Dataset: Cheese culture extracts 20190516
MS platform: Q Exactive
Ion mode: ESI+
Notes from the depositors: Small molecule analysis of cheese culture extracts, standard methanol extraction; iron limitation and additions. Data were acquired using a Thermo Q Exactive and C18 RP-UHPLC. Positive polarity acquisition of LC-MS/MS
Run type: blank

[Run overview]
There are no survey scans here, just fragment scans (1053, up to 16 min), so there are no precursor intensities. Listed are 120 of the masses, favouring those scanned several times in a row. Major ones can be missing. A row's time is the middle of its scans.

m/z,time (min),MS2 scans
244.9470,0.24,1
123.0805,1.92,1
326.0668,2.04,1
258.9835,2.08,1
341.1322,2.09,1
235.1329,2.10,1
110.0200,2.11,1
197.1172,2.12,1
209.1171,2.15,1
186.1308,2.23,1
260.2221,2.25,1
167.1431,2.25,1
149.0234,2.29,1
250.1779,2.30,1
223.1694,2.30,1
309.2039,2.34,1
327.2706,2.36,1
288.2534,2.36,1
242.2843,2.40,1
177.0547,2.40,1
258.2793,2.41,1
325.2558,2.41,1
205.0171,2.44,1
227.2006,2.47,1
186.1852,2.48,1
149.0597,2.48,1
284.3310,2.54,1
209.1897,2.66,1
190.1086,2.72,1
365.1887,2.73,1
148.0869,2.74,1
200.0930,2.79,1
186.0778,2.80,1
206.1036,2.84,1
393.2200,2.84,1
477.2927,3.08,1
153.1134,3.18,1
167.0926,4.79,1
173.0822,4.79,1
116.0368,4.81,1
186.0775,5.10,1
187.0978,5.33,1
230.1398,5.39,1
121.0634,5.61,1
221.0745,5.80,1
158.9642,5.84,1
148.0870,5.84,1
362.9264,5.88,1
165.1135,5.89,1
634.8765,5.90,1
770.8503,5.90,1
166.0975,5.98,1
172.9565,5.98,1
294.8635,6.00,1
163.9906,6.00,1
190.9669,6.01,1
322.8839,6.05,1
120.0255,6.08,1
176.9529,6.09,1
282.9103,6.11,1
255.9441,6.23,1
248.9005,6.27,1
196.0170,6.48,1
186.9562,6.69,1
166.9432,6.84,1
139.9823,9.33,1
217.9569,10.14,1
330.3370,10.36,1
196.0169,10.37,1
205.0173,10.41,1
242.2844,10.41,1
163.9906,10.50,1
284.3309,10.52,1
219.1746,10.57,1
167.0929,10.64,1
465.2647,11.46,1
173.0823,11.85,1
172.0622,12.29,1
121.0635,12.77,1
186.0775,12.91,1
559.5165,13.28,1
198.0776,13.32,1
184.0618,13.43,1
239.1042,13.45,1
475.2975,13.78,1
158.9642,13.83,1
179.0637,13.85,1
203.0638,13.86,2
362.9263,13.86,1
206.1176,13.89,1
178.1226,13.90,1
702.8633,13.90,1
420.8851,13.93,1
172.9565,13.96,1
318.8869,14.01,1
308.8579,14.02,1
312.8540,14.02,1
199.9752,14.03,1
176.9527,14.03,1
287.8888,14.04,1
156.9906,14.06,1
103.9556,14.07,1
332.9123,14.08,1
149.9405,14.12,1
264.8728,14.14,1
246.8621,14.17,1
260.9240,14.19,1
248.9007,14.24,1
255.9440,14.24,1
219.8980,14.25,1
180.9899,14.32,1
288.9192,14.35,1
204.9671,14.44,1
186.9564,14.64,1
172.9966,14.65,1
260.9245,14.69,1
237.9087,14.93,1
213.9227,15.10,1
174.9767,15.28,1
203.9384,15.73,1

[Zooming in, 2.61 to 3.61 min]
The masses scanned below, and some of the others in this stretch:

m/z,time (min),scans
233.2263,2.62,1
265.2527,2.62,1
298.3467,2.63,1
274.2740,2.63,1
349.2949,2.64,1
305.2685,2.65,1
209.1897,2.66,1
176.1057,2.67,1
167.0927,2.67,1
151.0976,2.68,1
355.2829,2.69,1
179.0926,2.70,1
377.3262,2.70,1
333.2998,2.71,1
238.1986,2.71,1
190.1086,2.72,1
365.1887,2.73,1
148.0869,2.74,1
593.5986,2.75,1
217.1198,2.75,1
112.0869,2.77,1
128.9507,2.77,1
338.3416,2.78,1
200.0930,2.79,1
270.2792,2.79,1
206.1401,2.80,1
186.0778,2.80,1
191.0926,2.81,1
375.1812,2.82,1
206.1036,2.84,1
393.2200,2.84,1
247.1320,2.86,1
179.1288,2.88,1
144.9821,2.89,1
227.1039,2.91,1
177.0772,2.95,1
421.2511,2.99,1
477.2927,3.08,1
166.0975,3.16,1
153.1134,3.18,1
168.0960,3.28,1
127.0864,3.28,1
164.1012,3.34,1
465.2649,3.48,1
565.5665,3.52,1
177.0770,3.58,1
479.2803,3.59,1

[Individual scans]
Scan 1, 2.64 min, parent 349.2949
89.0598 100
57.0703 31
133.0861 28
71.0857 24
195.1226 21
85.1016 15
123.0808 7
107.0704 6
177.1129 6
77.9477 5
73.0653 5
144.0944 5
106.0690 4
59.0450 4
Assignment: [M+H]+ of C19H40O5; probably 2-[2-[2-(2-undecoxyethoxy)ethoxy]ethoxy]ethanol, CCCCCCCCCCCOCCOCCOCCOCCO or a near isomer.
Peak assignments:
- 57.0703 C4H9+
- 71.0857 C5H11+
- 73.0653 C4H9O+
- 85.1016 C6H13+
- 107.0704 C4H11O3+
- 123.0808 C8H11O+
- 195.1226 C8H19O5+

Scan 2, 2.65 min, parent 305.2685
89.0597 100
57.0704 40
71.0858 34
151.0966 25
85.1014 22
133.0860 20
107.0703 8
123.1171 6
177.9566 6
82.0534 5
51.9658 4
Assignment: [M+H]+ of C17H36O4; probably 2-[2-(2-undecoxyethoxy)ethoxy]ethanol, CCCCCCCCCCCOCCOCCOCCO or a near isomer.
Peak assignments:
- 57.0704 C4H9+
- 71.0858 C5H11+
- 85.1014 C6H13+
- 107.0703 C4H11O3+
- 123.1171 C9H15+
- 151.0966 C6H15O4+

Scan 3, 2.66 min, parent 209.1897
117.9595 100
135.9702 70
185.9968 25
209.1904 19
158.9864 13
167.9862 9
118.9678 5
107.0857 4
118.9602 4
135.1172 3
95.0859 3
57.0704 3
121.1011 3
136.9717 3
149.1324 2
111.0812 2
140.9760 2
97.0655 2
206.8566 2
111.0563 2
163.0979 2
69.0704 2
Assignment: Ion formula probably C14H25O+. This spectrum alone may not be enough to confirm it. Some main peaks are unassigned, so the spectrum may be mixed.

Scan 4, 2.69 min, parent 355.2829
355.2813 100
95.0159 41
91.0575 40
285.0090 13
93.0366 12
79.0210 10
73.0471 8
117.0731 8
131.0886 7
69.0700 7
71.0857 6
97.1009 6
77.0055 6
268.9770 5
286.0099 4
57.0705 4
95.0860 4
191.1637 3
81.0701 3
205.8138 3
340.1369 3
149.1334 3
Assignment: The ion is C19H40NaO4+. This ion alone may not settle the call. Some main peaks are unassigned, so the spectrum may be mixed.

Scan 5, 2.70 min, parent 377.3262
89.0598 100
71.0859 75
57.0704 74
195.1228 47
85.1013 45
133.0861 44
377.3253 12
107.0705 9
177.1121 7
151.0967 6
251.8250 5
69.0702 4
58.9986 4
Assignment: [M+H]+ of C21H44O5; a weak lead is 2-[2-[2-(2-tridecoxyethoxy)ethoxy]ethoxy]ethanol, CCCCCCCCCCCCCOCCOCCOCCOCCO or something close to it.
Peak assignments:
- 57.0704 C4H9+
- 71.0859 C5H11+
- 85.1013 C6H13+
- 107.0705 C4H11O3+
- 151.0967 C6H15O4+
- 195.1228 C8H19O5+
- 377.3253 C21H45O5+ (precursor)

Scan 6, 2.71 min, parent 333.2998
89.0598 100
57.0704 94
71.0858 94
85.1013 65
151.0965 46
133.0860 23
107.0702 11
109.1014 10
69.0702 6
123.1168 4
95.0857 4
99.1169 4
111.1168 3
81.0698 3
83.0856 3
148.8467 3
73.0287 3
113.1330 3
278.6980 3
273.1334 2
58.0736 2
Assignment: [M+H]+ of C19H40O4; a weak lead is 2-[2-(2-tridecoxyethoxy)ethoxy]ethanol, CCCCCCCCCCCCCOCCOCCOCCO or something close to it.
Peak assignments:
- 57.0704 C4H9+
- 69.0702 C5H9+
- 71.0858 C5H11+
- 85.1013 C6H13+
- 95.0857 C7H11+
- 99.1169 C7H15+
- 107.0702 C4H11O3+
- 109.1014 C8H13+
- 123.1168 C9H15+
- 151.0965 C6H15O4+

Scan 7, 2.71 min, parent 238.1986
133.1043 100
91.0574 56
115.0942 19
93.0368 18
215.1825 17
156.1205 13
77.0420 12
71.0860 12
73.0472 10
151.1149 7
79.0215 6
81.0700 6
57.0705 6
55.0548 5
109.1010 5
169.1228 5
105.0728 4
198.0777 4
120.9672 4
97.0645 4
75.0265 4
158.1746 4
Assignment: Unknown.

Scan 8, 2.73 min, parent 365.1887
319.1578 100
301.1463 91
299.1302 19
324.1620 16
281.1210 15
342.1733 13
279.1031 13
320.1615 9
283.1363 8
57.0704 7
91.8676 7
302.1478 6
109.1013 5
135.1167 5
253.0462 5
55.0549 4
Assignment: By mass alone: 135.1167 C10H15+, 109.1013 C8H13+, 57.0704 C4H9+.

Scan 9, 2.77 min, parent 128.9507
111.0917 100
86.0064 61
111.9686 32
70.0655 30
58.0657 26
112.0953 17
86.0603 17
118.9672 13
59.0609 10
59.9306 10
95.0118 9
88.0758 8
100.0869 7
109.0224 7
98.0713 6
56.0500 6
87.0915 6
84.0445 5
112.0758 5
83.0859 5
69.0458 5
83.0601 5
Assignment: No confident match or formula.

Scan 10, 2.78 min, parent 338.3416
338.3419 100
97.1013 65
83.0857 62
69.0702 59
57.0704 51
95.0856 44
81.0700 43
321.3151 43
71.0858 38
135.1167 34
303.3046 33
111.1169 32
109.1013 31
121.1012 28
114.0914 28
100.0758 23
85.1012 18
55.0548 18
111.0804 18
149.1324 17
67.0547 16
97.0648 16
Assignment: Likely formula C22H43NO ([M+H]+, ion C22H44NO+).
Peak assignments:
- 55.0548 C4H7+
- 57.0704 C4H9+
- 67.0547 C5H7+
- 69.0702 C5H9+
- 71.0858 C5H11+
- 81.0700 C6H9+
- 83.0857 C6H11+
- 85.1012 C6H13+
- 95.0856 C7H11+
- 97.0648 C6H9O+
- 97.1013 C7H13+
- 100.0758 C5H10NO+
- 109.1013 C8H13+
- 111.0804 C7H11O+
- 111.1169 C8H15+
- 114.0914 C6H12NO+
- 121.1012 C9H13+
- 135.1167 C10H15+
- 149.1324 C11H17+
- 303.3046 C22H39+ loss of H2O + NH3
- 321.3151 C22H41O+ loss of NH3
- 338.3419 C22H44NO+ (precursor)

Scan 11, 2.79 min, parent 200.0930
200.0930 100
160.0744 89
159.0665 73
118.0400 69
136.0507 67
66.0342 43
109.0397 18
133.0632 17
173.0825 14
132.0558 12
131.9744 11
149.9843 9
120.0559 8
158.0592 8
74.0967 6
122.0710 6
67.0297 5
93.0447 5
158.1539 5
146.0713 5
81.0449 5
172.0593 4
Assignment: The ion is C10H10N5+.
Peak assignments:
- 66.0342 C4H4N+
- 67.0297 C3H3N2+
- 81.0449 C4H5N2+
- 93.0447 C5H5N2+
- 118.0400 C6H4N3+ loss of C4H6N2
- 120.0559 C6H6N3+ loss of C4H4N2
- 122.0710 C6H8N3+ loss of C4H2N2
- 132.0558 C7H6N3+ loss of C3H4N2
- 133.0632 C7H7N3+•
- 146.0713 C8H8N3+ loss of C2H2N2
- 159.0665 C8H7N4+ loss of C2H3N
- 160.0744 C8H8N4+•
- 173.0825 C9H9N4+ loss of HCN
- 200.0930 C10H10N5+ (precursor)

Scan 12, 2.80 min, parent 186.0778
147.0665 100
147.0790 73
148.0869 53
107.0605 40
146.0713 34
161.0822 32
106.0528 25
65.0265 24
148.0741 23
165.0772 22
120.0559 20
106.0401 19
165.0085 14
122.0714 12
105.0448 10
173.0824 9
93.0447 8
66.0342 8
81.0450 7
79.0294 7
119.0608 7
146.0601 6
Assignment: By mass alone: 122.0714 C6H8N3+, 119.0608 C7H7N2+, 107.0605 C6H7N2+, 106.0401 C5H4N3+, 105.0448 C6H5N2+, 93.0447 C5H5N2+, 81.0450 C4H5N2+, 79.0294 C4H3N2+, 66.0342 C4H4N+.

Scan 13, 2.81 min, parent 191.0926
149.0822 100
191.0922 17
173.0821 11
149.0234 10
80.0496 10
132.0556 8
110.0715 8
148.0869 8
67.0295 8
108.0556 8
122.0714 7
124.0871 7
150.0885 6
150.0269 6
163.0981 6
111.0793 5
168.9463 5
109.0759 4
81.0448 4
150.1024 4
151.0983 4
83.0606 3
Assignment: Likely formula C9H10N4O ([M+H]+, ion C9H11N4O+).
Peak assignments:
- 67.0295 C3H3N2+
- 80.0496 C5H6N+
- 81.0448 C4H5N2+
- 108.0556 C5H6N3+ loss of C4H5NO
- 109.0759 C6H9N2+ loss of C3H2N2O
- 110.0715 C5H8N3+ loss of C4H3NO
- 122.0714 C6H8N3+ loss of C3H3NO
- 124.0871 C6H10N3+ loss of C3HNO
- 132.0556 C7H6N3+ loss of C2H5NO
- 148.0869 C8H10N3+ loss of HNCO
- 149.0822 C7H9N4+ loss of C2H2O
- 163.0981 C8H11N4+ loss of CO
- 173.0821 C9H9N4+ loss of H2O
- 191.0922 C9H11N4O+ (precursor)

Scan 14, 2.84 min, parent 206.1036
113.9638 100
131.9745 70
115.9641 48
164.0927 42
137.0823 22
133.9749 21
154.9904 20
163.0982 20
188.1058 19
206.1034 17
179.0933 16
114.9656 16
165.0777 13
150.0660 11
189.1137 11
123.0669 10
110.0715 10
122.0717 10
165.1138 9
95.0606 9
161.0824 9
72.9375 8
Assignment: Ion formula probably C9H12N5O+. This ion alone may not settle the call. Some main peaks are unassigned, so the spectrum may be mixed.

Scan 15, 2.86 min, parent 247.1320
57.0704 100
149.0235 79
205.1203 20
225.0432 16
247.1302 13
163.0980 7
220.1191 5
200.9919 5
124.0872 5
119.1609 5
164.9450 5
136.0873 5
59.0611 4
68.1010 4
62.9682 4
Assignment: Losses from the precursor: C2H2O to 205.1203. By mass alone: 163.0980 C8H11N4+, 57.0704 C4H9+. Formula candidates: C15H19O3+ 0.35.

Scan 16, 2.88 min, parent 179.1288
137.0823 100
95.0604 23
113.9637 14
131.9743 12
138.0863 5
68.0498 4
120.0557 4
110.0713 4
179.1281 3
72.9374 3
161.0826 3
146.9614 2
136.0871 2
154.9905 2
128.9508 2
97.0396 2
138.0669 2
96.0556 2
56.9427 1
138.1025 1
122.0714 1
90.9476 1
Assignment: The ion is C9H15N4+.
Peak assignments:
- 95.0604 C5H7N2+ loss of C4H8N2
- 137.0823 C6H9N4+ loss of C3H6
- 179.1281 C9H15N4+ (precursor)

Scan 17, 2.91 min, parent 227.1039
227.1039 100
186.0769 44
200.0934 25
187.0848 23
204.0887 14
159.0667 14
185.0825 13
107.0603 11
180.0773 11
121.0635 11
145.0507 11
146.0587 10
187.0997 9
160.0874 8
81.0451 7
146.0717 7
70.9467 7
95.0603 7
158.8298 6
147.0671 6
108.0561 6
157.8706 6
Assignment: Ion formula probably C11H11N6+.
Peak assignments:
- 81.0451 C4H5N2+
- 95.0603 C5H7N2+
- 107.0603 C6H7N2+
- 108.0561 C5H6N3+
- 121.0635 C6H7N3+•
- 145.0507 C7H5N4+ loss of C4H6N2
- 146.0587 C7H6N4+•
- 146.0717 C8H8N3+ loss of C3H3N3
- 147.0671 C7H7N4+ loss of C4H4N2
- 159.0667 C8H7N4+ loss of C3H4N2
- 160.0874 C9H10N3+ loss of C2HN3
- 185.0825 C10H9N4+ loss of CH2N2
- 186.0769 C9H8N5+ loss of C2H3N
- 187.0848 C9H9N5+•
- 200.0934 C10H10N5+ loss of HCN
- 227.1039 C11H11N6+ (precursor)

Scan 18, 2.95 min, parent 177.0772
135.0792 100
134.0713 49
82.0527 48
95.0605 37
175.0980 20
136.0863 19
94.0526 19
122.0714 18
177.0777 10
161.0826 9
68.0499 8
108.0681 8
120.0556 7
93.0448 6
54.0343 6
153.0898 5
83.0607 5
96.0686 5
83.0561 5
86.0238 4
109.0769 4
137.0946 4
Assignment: Ion formula probably C8H9N4O+.
Peak assignments:
- 54.0343 C3H4N+
- 68.0499 C4H6N+
- 83.0607 C4H7N2+ loss of C4H2N2O
- 93.0448 C5H5N2+ loss of C3H4N2O
- 94.0526 C5H6N2+•
- 95.0605 C5H7N2+ loss of C3H2N2O
- 109.0769 C6H9N2+ loss of C2N2O
- 120.0556 C6H6N3+ loss of C2H3NO
- 122.0714 C6H8N3+ loss of C2HNO
- 134.0713 C7H8N3+ loss of HNCO
- 135.0792 C7H9N3+•
- 177.0777 C8H9N4O+ (precursor)

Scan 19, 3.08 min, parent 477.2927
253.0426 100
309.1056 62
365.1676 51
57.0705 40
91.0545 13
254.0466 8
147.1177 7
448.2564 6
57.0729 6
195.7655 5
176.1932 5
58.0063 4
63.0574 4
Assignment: Ion formula probably C28H43FO3P+.
Peak assignments:
- 57.0705 C4H9+
- 309.1056 C16H19FO3P+
- 365.1676 C20H27FO3P+
Candidates for C28H42FO3P [M+H]+, with the chance of each:
- CC(C)(C)c1ccc(OP(=O)(F)Oc2ccc(C(C)(C)C)cc2C(C)(C)C)c(C(C)(C)C)c1 0.31
- none of these 0.69

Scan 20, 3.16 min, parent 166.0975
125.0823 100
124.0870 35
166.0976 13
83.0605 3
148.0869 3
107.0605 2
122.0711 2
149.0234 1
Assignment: Ion formula probably C8H12N3O+. This spectrum alone may not be enough to confirm it.

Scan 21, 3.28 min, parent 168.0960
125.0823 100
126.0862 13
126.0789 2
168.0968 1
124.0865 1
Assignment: Likely formula C7H10N4O ([M+H]+, ion C7H11N4O+). What was isolated is the M+1 isotope of that ion.

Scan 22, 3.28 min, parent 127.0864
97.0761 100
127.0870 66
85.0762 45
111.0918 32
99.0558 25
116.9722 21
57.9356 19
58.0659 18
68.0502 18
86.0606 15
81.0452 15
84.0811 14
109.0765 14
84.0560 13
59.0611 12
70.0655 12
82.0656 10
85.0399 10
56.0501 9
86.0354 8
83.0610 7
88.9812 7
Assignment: Likely formula C6H10N2O ([M+H]+, ion C6H11N2O+).
Peak assignments:
- 56.0501 C3H6N+ loss of C3H5NO
- 58.0659 C3H8N+ loss of C3H3NO
- 59.0611 C2H7N2+ loss of C4H4O
- 68.0502 C4H6N+ loss of C2H5NO
- 70.0655 C4H8N+ loss of C2H3NO
- 81.0452 C4H5N2+ loss of C2H6O
- 82.0656 C5H8N+ loss of CH3NO
- 83.0610 C4H7N2+ loss of C2H4O
- 84.0811 C5H10N+ loss of HNCO
- 85.0399 C3H5N2O+ loss of C3H6
- 85.0762 C4H9N2+ loss of C2H2O
- 86.0606 C4H8NO+ loss of C2H3N
- 97.0761 C5H9N2+ loss of CH2O
- 99.0558 C4H7N2O+ loss of C2H4
- 109.0765 C6H9N2+ loss of H2O
- 127.0870 C6H11N2O+ (precursor)

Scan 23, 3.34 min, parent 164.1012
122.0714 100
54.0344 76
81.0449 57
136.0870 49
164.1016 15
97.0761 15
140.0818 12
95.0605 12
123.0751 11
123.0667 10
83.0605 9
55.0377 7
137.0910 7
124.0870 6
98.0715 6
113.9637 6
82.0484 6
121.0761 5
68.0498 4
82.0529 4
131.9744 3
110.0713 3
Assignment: Likely formula C8H10N4 ([M+H]+, ion C8H11N4+). What was isolated is the M+1 isotope of that ion.

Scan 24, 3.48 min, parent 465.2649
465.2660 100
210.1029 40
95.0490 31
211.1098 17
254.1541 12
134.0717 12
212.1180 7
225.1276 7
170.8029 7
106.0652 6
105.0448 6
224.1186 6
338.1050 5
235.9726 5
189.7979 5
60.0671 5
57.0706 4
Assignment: Formula candidates: C30H33N4O+ 0.54. The first would be C30H32N4O as [M+H]+. Under C30H33N4O+: assigned ions: 254.1541 C17H20NO+, 225.1276 C16H17O+, 224.1186 C14H14N3+, 212.1180 C13H14N3+, 210.1029 C13H12N3+, 134.0717 C7H8N3+, 106.0652 C7H8N+, 105.0448 C6H5N2+, 95.0490 C6H7O+, 57.0706 C4H9+.

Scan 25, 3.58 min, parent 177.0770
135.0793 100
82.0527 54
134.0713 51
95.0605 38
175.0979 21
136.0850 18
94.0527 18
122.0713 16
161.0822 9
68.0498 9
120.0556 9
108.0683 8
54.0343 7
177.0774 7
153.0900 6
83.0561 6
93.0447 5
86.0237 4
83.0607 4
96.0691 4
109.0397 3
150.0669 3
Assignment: Ion formula probably C8H9N4O+.
Peak assignments:
- 54.0343 C3H4N+
- 68.0498 C4H6N+
- 83.0607 C4H7N2+ loss of C4H2N2O
- 93.0447 C5H5N2+ loss of C3H4N2O
- 94.0527 C5H6N2+•
- 95.0605 C5H7N2+ loss of C3H2N2O
- 120.0556 C6H6N3+ loss of C2H3NO
- 122.0713 C6H8N3+ loss of C2HNO
- 134.0713 C7H8N3+ loss of HNCO
- 135.0793 C7H9N3+•
- 177.0774 C8H9N4O+ (precursor)

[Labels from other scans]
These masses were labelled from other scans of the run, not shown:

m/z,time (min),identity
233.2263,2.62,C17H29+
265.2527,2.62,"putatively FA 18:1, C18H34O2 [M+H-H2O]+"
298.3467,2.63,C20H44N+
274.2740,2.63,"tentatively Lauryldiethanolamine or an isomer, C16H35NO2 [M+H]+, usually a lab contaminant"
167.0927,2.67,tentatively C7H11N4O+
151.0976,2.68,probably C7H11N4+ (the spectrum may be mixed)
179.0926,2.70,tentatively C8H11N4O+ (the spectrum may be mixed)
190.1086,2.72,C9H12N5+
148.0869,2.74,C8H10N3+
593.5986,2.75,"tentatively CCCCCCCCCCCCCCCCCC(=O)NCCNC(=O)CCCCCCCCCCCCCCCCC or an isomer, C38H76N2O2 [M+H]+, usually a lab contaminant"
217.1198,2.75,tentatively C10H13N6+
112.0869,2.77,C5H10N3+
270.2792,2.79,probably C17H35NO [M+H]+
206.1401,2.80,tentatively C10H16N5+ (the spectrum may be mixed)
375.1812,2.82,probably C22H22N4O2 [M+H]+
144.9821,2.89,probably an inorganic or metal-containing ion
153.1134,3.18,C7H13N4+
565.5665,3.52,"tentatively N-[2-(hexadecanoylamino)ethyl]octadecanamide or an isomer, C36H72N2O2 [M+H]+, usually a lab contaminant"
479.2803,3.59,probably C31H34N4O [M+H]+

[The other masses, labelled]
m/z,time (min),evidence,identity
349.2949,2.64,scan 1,"likely 2-[2-[2-(2-undecoxyethoxy)ethoxy]ethoxy]ethanol or an isomer, C19H40O5 [M+H]+, usually a lab contaminant"
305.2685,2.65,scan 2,"likely 2-[2-(2-undecoxyethoxy)ethoxy]ethanol or an isomer, C17H36O4 [M+H]+, usually a lab contaminant"
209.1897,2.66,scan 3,tentatively C14H25O+ (the spectrum may be mixed)
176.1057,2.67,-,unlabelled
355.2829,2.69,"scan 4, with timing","probably [M+Na]+ of the molecule that gives 333.2998 (tentatively 2-[2-(2-tridecoxyethoxy)ethoxy]ethanol or an isomer), usually a lab contaminant"
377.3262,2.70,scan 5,"tentatively 2-[2-[2-(2-tridecoxyethoxy)ethoxy]ethoxy]ethanol or an isomer, C21H44O5 [M+H]+, usually a lab contaminant"
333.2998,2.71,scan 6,"tentatively 2-[2-(2-tridecoxyethoxy)ethoxy]ethanol or an isomer, C19H40O4 [M+H]+, usually a lab contaminant"
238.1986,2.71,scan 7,unlabelled
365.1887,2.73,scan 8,unlabelled
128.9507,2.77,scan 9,unlabelled
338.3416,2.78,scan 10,probably C22H43NO [M+H]+
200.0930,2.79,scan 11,C10H10N5+
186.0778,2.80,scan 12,unlabelled
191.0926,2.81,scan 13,probably C9H10N4O [M+H]+
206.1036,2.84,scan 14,tentatively C9H12N5O+ (the spectrum may be mixed)
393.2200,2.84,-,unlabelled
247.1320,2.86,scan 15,unlabelled
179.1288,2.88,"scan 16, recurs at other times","C9H15N4+ (perhaps background, or a peak's tail)"
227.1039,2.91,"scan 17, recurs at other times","tentatively C11H11N6+ (perhaps background, or a peak's tail)"
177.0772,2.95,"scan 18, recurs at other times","tentatively C8H9N4O+ (perhaps background, or a peak's tail)"
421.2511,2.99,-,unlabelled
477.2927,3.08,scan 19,tentatively C28H43FO3P+
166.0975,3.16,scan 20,tentatively C8H12N3O+
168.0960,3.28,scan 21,perhaps an isotope peak of C7H11N4O+
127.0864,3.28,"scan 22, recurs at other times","probably C6H10N2O [M+H]+ (perhaps background, or a peak's tail)"
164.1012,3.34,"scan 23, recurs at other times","perhaps an isotope peak of C8H11N4+ (perhaps background, or a peak's tail)"
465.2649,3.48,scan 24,unlabelled
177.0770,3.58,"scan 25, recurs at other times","tentatively C8H9N4O+ (perhaps background, or a peak's tail)"

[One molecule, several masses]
- At 2.71 min, 2 masses probably come from one molecule, tentatively 2-[2-(2-tridecoxyethoxy)ethoxy]ethanol or an isomer (C19H40O4), usually a lab contaminant: 333.2998 [M+H]+ and 355.2829 [M+Na]+.